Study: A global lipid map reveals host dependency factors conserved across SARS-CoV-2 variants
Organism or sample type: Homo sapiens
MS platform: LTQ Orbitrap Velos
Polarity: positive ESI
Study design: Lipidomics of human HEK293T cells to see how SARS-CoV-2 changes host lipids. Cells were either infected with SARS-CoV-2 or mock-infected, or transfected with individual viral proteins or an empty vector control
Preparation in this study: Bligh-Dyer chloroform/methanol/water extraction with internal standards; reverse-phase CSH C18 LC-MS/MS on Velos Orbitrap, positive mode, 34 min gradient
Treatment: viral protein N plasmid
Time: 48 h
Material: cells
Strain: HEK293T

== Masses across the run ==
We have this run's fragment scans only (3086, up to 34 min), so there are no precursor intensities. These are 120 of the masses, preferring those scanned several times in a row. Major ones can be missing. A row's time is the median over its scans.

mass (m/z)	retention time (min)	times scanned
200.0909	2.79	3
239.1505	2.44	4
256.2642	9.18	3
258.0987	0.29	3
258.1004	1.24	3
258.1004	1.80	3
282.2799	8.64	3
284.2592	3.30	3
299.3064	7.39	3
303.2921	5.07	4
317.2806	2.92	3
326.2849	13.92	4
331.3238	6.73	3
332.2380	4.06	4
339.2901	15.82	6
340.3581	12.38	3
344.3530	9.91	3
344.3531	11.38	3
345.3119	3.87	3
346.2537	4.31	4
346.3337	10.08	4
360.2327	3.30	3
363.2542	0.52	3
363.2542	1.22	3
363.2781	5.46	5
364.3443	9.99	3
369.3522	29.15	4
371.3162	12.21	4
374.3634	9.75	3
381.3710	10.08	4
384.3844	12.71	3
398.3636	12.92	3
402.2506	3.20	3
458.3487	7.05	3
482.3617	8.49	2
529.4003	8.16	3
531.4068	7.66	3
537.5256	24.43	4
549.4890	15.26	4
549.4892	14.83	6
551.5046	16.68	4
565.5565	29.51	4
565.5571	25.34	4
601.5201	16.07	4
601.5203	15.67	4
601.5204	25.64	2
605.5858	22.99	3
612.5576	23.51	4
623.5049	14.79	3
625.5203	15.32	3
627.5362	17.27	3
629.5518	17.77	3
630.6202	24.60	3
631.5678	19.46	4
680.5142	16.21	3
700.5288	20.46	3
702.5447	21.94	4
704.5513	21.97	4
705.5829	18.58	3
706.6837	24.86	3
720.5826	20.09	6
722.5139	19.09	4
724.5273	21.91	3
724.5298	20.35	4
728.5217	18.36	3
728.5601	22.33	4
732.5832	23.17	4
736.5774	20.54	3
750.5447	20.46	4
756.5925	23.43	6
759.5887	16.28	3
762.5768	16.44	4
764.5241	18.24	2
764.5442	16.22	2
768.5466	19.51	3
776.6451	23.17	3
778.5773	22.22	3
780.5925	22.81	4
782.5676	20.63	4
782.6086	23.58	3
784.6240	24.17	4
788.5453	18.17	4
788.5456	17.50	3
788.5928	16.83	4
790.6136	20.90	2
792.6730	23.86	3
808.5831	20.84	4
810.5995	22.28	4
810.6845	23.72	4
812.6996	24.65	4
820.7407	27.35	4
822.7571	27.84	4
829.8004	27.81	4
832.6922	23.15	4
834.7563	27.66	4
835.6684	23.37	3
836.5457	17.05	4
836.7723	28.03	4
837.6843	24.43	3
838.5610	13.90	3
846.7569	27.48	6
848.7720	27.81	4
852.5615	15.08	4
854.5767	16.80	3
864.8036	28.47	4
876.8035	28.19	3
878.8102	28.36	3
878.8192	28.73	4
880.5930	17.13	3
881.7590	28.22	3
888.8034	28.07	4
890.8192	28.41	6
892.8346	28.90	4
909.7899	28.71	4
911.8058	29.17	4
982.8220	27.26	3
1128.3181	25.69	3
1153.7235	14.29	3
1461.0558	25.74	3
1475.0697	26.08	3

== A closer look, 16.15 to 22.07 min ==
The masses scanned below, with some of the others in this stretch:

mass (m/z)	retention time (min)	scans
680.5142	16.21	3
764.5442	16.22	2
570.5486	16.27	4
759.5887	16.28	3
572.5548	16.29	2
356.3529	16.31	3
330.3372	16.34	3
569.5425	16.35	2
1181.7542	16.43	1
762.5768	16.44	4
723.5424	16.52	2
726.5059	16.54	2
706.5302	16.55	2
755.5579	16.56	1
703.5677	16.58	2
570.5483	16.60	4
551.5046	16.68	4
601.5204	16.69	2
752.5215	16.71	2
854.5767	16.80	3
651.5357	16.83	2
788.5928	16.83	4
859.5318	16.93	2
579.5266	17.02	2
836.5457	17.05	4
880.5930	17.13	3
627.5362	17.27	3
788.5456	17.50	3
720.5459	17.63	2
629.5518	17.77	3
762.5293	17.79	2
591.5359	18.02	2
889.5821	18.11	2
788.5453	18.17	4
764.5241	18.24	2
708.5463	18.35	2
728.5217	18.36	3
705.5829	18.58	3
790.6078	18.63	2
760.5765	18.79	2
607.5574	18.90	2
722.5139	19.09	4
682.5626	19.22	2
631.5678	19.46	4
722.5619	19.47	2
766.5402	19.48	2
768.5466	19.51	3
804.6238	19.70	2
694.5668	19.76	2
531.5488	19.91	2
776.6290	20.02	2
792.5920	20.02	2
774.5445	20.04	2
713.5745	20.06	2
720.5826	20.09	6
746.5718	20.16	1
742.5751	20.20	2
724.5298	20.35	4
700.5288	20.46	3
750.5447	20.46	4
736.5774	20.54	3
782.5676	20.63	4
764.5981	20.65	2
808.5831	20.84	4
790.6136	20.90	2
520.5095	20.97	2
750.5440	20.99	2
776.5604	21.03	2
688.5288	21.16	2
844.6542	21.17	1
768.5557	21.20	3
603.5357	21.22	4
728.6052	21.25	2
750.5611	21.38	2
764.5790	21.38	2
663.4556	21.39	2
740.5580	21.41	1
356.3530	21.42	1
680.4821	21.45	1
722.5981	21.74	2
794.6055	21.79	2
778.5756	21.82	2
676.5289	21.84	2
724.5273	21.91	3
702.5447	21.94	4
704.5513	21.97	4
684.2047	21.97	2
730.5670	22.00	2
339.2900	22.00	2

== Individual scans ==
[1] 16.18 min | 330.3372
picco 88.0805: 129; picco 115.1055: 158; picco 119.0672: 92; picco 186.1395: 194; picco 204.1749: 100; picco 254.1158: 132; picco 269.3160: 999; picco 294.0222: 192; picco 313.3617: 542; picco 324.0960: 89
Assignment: Tentative composition C20H44NO2+. Some main peaks are unassigned, so the spectrum may be mixed.

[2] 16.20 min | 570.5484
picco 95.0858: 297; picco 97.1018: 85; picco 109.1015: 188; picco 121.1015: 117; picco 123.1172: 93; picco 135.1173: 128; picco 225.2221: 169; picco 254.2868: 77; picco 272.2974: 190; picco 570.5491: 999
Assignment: Fragments with one fitting formula: 135.1173 C10H15+, 123.1172 C9H15+, 121.1015 C9H13+, 109.1015 C8H13+, 97.1018 C7H13+, 95.0858 C7H11+.

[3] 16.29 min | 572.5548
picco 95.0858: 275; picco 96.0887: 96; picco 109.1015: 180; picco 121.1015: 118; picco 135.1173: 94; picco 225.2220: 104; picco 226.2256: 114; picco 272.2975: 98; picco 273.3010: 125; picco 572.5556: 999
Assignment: Fragments with one fitting formula: 135.1173 C10H15+, 121.1015 C9H13+, 109.1015 C8H13+, 95.0858 C7H11+.

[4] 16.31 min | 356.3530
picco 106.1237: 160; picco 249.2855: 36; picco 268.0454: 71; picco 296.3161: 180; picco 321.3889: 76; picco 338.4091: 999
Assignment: Ion formula C22H46NO2+; adduct and structure open. Some main peaks are unassigned, so the spectrum may be mixed.

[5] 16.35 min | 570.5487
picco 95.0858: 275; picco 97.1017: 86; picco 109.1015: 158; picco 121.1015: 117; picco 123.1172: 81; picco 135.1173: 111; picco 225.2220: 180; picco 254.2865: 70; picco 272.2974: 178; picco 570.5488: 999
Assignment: Fragments with one fitting formula: 135.1173 C10H15+, 123.1172 C9H15+, 121.1015 C9H13+, 109.1015 C8H13+, 97.1017 C7H13+, 95.0858 C7H11+.

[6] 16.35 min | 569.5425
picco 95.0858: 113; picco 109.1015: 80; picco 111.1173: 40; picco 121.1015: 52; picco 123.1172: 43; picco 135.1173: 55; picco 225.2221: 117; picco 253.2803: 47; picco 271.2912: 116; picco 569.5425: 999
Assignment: Fragments with one fitting formula: 135.1173 C10H15+, 123.1172 C9H15+, 121.1015 C9H13+, 111.1173 C8H15+, 109.1015 C8H13+, 95.0858 C7H11+.

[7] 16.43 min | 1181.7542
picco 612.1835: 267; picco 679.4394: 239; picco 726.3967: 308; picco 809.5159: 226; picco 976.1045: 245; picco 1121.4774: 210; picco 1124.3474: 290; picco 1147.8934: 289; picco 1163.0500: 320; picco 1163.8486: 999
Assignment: Tentative composition C59H109N2O21+. Some main peaks are unassigned, so the spectrum may be mixed.

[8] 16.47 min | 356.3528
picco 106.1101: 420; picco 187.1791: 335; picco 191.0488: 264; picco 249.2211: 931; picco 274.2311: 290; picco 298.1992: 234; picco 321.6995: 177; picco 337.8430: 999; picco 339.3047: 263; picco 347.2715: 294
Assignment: Tentative composition C22H46NO2+. Some main peaks are unassigned, so the spectrum may be mixed.

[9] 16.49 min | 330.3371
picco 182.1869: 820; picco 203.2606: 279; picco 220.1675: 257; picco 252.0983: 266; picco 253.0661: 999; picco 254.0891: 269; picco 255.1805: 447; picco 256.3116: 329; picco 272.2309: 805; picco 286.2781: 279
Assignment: Tentative composition C20H44NO2+. This scan alone may not settle the call. Some main peaks are unassigned, so the spectrum may be mixed.

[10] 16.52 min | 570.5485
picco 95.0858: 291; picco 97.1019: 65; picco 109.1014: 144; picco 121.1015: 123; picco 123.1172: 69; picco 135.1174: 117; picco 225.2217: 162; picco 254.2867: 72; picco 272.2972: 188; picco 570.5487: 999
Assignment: Tentative composition C35H72NO4+. This scan alone may not settle the call.
Peak assignments:
570.5487 C35H72NO4+ precursor
225.2217 C15H29O+
135.1174 C10H15+
123.1172 C9H15+
121.1015 C9H13+
109.1014 C8H13+
97.1019 C7H13+
95.0858 C7H11+

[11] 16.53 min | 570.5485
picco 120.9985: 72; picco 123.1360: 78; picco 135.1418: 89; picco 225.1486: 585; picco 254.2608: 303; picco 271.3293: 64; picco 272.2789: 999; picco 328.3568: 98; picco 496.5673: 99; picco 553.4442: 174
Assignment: Tentative composition C35H72NO4+. This scan alone may not settle the call. Some main peaks are unassigned, so the spectrum may be mixed.

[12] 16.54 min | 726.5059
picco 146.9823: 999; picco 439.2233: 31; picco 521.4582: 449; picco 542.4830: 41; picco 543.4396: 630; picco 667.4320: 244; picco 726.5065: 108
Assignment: C38H74NNaO8P+; most likely C38H74NO8P as [M+Na]+. No structure assigned.
Peak assignments:
726.5065 C38H74NNaO8P+ precursor
667.4320 C35H65NaO8P+ (loss of C3H9N)
543.4396 C33H60NaO4+
521.4582 C33H61O4+
146.9823 C2H5NaO4P+

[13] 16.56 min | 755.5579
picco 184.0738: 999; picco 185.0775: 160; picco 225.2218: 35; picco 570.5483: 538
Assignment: Candidate ion formulas, none certain: C45H75N2O7+ 0.15.

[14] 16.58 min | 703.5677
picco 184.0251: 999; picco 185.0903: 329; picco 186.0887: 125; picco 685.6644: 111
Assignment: Tentative composition C47H75O4+. This scan alone may not settle the call. Some main peaks are unassigned, so the spectrum may be mixed.

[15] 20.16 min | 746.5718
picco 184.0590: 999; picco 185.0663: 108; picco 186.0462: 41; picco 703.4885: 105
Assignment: Tentative composition C41H81NO8P+.

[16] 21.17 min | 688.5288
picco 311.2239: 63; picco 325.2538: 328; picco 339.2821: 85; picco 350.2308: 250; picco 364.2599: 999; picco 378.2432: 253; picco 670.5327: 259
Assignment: Tentative composition C38H75NO7P+. This scan alone may not settle the call.

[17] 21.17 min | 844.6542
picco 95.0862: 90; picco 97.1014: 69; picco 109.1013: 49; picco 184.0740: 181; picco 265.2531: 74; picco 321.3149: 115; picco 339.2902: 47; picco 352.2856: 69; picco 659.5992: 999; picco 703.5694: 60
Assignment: Fragments with one fitting formula: 97.1014 C7H13+, 95.0862 C7H11+.

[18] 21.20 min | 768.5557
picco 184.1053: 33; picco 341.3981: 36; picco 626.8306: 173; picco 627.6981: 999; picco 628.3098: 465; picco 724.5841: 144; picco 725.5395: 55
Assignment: Tentative composition C43H79NO8P+. Some main peaks are unassigned, so the spectrum may be mixed.

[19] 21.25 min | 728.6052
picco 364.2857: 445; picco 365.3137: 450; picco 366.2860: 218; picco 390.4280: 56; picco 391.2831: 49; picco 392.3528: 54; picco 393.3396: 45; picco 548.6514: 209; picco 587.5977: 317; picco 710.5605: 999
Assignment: Tentative composition C42H82NO8+. This scan alone may not settle the call. Some main peaks are unassigned, so the spectrum may be mixed.

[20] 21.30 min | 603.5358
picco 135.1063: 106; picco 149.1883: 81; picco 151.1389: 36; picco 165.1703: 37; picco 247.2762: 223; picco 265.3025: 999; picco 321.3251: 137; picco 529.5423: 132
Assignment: Ion formula C39H71O4+; adduct and structure open. This scan alone may not settle the call. Some main peaks are unassigned, so the spectrum may be mixed.

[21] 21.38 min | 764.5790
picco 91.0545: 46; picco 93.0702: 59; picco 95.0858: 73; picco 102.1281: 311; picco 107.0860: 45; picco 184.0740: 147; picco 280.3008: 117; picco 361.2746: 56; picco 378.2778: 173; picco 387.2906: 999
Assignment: Fragments with one fitting formula: 102.1281 C6H16N+, 95.0858 C7H11+, 93.0702 C7H9+.

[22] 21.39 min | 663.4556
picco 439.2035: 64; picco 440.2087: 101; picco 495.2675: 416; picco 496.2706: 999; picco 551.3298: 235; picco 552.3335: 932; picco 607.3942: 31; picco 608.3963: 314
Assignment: [M+H]+ of C42H63O4P, probably Tris(2,4-di-tert-butylphenyl)phosphate, CC(C)(C)c1ccc(OP(=O)(Oc2ccc(C(C)(C)C)cc2C(C)(C)C)Oc2ccc(C(C)(C)C)cc2C(C)(C)C)c(C(C)(C)C)c1.

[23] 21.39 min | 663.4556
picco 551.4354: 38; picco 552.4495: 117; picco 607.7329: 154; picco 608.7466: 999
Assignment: Ion formula C42H64O4P+; adduct and structure open. This scan alone may not settle the call. Some main peaks are unassigned, so the spectrum may be mixed.

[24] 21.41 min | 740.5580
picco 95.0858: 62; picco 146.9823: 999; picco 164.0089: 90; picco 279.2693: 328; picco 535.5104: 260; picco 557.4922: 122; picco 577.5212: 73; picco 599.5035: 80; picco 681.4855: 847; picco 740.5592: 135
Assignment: C40H80NNaO7P+; most likely C40H80NO7P as [M+Na]+. No structure assigned.
Peak assignments:
740.5592 C40H80NNaO7P+ precursor
681.4855 C37H71NaO7P+ (loss of C3H9N)
577.5212 C37H69O4+
557.4922 C35H66NaO3+
535.5104 C35H67O3+
279.2693 C19H35O+
164.0089 C2H8NNaO4P+
146.9823 C2H5NaO4P+
95.0858 C7H11+

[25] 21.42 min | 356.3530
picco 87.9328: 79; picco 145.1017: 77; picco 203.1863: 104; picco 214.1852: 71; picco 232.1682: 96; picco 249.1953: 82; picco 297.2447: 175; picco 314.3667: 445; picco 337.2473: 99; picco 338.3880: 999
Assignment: Tentative composition C22H46NO2+. Some main peaks are unassigned, so the spectrum may be mixed.

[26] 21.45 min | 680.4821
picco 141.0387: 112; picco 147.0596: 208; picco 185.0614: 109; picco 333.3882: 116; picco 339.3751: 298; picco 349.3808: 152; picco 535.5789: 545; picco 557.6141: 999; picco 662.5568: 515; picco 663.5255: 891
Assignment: Tentative composition C42H67NO4P+. Another ion of the same compound would help confirm this. Some main peaks are unassigned, so the spectrum may be mixed.

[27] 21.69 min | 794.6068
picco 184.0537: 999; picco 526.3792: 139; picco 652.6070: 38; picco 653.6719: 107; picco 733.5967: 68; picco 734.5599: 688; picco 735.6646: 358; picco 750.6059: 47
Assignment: Tentative composition C46H85NO7P+. This scan alone may not settle the call.

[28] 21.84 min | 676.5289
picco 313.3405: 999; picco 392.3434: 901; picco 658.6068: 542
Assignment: Ion formula C37H75NO7P+; adduct and structure open. This scan alone may not settle the call. Some main peaks are unassigned, so the spectrum may be mixed.

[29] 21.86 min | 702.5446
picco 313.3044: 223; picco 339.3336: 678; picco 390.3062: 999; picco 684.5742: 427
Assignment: Tentative composition C39H77NO7P+. This scan alone may not settle the call. Some main peaks are unassigned, so the spectrum may be mixed.

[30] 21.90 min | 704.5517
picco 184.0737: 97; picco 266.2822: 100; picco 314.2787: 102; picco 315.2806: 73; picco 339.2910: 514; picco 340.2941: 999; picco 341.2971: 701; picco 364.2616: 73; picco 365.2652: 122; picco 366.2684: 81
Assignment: Tentative composition C39H77NO7P+. What was isolated is the M+2 isotope of that ion.

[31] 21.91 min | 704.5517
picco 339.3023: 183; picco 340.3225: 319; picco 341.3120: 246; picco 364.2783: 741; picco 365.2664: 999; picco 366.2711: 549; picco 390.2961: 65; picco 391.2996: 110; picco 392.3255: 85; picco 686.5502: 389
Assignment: Tentative composition C39H77NO7P+. What was isolated is the M+2 isotope of that ion.

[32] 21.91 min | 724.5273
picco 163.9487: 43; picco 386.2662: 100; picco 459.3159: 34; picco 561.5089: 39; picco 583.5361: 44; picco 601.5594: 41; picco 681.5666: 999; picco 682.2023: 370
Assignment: Ion formula C39H76NNaO7P+; adduct and structure open. This scan alone may not settle the call. Some main peaks are unassigned, so the spectrum may be mixed.

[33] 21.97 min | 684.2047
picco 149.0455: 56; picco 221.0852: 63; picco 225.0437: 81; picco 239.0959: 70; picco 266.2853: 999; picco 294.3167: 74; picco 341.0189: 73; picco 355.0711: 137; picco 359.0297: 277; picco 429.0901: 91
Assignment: Likely siloxane background ion.

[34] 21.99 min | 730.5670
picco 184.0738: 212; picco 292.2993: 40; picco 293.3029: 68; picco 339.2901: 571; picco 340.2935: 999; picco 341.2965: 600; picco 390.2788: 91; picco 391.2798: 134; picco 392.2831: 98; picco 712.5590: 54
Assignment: Tentative composition C41H79NO7P+. What was isolated is the M+2 isotope of that ion.

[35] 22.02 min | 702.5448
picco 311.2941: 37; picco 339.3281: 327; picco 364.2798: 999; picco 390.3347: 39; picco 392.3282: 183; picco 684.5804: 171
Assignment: Ion formula C39H77NO7P+; adduct and structure open. This scan alone may not settle the call.

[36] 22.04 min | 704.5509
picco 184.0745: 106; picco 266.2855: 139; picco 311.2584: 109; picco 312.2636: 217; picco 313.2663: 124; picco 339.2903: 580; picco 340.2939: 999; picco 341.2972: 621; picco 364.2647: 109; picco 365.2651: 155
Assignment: Not annotated.

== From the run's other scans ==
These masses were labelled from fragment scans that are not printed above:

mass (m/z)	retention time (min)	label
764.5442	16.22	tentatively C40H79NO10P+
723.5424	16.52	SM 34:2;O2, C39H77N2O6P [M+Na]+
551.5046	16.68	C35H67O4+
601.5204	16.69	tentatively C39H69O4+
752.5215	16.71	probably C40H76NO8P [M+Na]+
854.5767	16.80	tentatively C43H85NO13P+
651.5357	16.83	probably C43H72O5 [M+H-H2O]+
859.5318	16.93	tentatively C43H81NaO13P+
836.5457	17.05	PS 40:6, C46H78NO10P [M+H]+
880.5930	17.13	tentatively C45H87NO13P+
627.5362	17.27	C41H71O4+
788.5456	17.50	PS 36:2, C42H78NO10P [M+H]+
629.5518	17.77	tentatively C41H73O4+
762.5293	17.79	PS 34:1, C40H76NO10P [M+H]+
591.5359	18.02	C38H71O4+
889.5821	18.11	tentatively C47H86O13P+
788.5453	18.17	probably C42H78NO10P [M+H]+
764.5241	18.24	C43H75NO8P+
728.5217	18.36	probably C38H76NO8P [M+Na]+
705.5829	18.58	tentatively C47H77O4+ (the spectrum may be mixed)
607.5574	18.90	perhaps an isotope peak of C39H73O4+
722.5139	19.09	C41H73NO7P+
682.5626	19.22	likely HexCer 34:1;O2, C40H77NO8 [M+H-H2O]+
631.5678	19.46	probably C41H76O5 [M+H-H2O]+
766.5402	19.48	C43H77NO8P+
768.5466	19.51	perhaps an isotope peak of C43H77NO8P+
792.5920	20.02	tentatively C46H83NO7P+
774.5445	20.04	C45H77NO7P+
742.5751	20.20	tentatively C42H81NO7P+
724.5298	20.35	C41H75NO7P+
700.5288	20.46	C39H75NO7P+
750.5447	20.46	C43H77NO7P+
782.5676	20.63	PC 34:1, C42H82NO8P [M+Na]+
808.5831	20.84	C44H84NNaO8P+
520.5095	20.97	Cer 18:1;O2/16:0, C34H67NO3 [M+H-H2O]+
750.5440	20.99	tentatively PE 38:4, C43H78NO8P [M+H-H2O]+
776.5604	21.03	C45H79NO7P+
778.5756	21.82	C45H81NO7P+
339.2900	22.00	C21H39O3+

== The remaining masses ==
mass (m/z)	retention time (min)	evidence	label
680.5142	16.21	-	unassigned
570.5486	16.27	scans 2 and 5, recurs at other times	unassigned (perhaps background, or a peak's tail)
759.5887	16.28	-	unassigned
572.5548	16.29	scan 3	unassigned
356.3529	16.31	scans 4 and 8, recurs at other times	probably C22H46NO2+ (the spectrum may be mixed) (perhaps background, or a peak's tail)
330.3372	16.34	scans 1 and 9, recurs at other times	tentatively C20H44NO2+ (the spectrum may be mixed) (perhaps background, or a peak's tail)
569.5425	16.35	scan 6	unassigned
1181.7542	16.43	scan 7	tentatively C59H109N2O21+ (the spectrum may be mixed)
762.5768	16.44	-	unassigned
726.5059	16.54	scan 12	probably C38H74NO8P [M+Na]+
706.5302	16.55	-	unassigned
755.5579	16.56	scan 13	unassigned
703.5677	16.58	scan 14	tentatively C47H75O4+ (the spectrum may be mixed)
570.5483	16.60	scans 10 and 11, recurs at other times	tentatively C35H72NO4+ (perhaps background, or a peak's tail)
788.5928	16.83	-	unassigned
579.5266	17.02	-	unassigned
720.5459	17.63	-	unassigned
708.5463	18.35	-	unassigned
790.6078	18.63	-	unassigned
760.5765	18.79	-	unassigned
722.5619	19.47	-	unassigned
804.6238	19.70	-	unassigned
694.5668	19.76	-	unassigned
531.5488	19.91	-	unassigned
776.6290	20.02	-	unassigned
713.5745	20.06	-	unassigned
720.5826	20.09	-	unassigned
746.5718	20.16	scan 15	tentatively C41H81NO8P+
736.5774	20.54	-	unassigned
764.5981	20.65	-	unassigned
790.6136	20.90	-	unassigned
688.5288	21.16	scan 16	tentatively C38H75NO7P+
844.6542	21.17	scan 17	unassigned
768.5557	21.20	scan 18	tentatively C43H79NO8P+ (the spectrum may be mixed)
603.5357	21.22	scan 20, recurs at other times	probably C39H71O4+ (the spectrum may be mixed) (perhaps background, or a peak's tail)
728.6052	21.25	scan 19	tentatively C42H82NO8+ (the spectrum may be mixed)
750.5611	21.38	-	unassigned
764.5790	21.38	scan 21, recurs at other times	unassigned (perhaps background, or a peak's tail)
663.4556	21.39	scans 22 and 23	likely Tris(2,4-di-tert-butylphenyl)phosphate, C42H63O4P [M+H]+, usually a lab contaminant
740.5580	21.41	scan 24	probably C40H80NO7P [M+Na]+
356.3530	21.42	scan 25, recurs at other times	tentatively C22H46NO2+ (the spectrum may be mixed) (perhaps background, or a peak's tail)
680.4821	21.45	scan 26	tentatively C42H67NO4P+ (the spectrum may be mixed)
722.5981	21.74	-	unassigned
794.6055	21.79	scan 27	tentatively C46H85NO7P+
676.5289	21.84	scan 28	probably C37H75NO7P+ (the spectrum may be mixed)
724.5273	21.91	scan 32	probably C39H76NNaO7P+ (the spectrum may be mixed)
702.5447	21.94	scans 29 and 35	tentatively C39H77NO7P+ (the spectrum may be mixed)
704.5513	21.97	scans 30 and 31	perhaps an isotope peak of C39H77NO7P+
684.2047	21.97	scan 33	probably a siloxane background ion
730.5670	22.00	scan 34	perhaps an isotope peak of C41H79NO7P+